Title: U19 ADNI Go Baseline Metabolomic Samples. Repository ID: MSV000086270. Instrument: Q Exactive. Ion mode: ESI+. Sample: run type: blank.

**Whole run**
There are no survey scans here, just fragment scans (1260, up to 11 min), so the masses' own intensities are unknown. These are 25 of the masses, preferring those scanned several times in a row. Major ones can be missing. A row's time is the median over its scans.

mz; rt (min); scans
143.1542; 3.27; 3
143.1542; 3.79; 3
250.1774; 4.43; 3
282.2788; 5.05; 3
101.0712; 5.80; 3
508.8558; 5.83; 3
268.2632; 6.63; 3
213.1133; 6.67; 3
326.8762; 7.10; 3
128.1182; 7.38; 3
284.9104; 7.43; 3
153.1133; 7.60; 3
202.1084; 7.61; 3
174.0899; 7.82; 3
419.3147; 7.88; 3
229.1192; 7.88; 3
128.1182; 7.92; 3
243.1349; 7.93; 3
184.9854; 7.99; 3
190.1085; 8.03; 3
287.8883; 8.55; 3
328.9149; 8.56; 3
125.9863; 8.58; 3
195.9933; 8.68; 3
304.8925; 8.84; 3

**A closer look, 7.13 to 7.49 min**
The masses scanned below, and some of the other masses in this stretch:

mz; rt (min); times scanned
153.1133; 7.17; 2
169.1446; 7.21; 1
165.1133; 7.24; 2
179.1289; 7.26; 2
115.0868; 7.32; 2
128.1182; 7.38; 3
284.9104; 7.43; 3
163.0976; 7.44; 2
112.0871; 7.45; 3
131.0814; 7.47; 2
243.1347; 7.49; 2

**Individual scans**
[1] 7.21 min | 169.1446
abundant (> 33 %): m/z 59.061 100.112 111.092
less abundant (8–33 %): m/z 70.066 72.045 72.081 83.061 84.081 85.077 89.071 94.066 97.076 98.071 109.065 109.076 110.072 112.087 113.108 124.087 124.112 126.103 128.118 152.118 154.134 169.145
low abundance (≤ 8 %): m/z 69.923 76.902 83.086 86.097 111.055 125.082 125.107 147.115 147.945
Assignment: Ion formula C8H17N4+; adduct and structure open.

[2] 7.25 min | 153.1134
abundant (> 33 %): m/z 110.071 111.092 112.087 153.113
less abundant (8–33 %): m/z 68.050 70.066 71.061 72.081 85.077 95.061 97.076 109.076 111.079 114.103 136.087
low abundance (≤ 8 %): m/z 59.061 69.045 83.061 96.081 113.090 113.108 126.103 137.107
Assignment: Fragment formulas: 112.087 C5H10N3+, 111.092 C6H11N2+. Ion formula C7H13N4+; adduct and structure open.

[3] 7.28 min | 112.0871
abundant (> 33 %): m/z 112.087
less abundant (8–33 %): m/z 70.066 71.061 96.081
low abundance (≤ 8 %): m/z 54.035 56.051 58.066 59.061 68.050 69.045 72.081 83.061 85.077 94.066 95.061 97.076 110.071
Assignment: Fragments: 95.061 C5H7N2+, 71.061 C3H7N2+, 70.066 C4H8N+. Ion formula C5H10N3+; adduct and structure open.

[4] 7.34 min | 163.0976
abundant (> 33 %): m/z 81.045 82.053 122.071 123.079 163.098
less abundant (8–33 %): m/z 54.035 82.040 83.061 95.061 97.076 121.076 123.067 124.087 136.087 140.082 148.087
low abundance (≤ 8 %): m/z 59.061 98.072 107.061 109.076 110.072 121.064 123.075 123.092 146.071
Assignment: Peaks explained: 122.071 C6H8N3+, 81.045 C4H5N2+, 54.035 C3H4N+. Ion formula C8H11N4+; adduct and structure open.

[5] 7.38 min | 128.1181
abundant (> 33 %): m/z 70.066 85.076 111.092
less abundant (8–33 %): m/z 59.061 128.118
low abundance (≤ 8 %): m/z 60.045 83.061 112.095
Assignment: Assigned product ions: 111.092 C6H11N2+, 70.066 C4H8N+. Ion formula C6H14N3+; adduct and structure open.
Chance of each structure for C6H13N3 [M+H]+: 2-(2-methyl-4,5-dihydroimidazol-1-yl)ethanamine, CC1=NCCN1CCN: 0.10; not listed: 0.90

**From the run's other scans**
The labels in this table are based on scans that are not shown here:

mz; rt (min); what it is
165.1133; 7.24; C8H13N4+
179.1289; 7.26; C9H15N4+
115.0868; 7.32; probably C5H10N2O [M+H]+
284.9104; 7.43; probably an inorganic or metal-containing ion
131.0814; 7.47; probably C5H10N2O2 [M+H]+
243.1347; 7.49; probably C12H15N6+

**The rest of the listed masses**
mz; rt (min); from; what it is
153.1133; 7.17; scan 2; C7H13N4+
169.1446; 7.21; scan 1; C8H17N4+
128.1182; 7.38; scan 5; C6H14N3+
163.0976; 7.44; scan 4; C8H11N4+
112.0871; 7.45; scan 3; C5H10N3+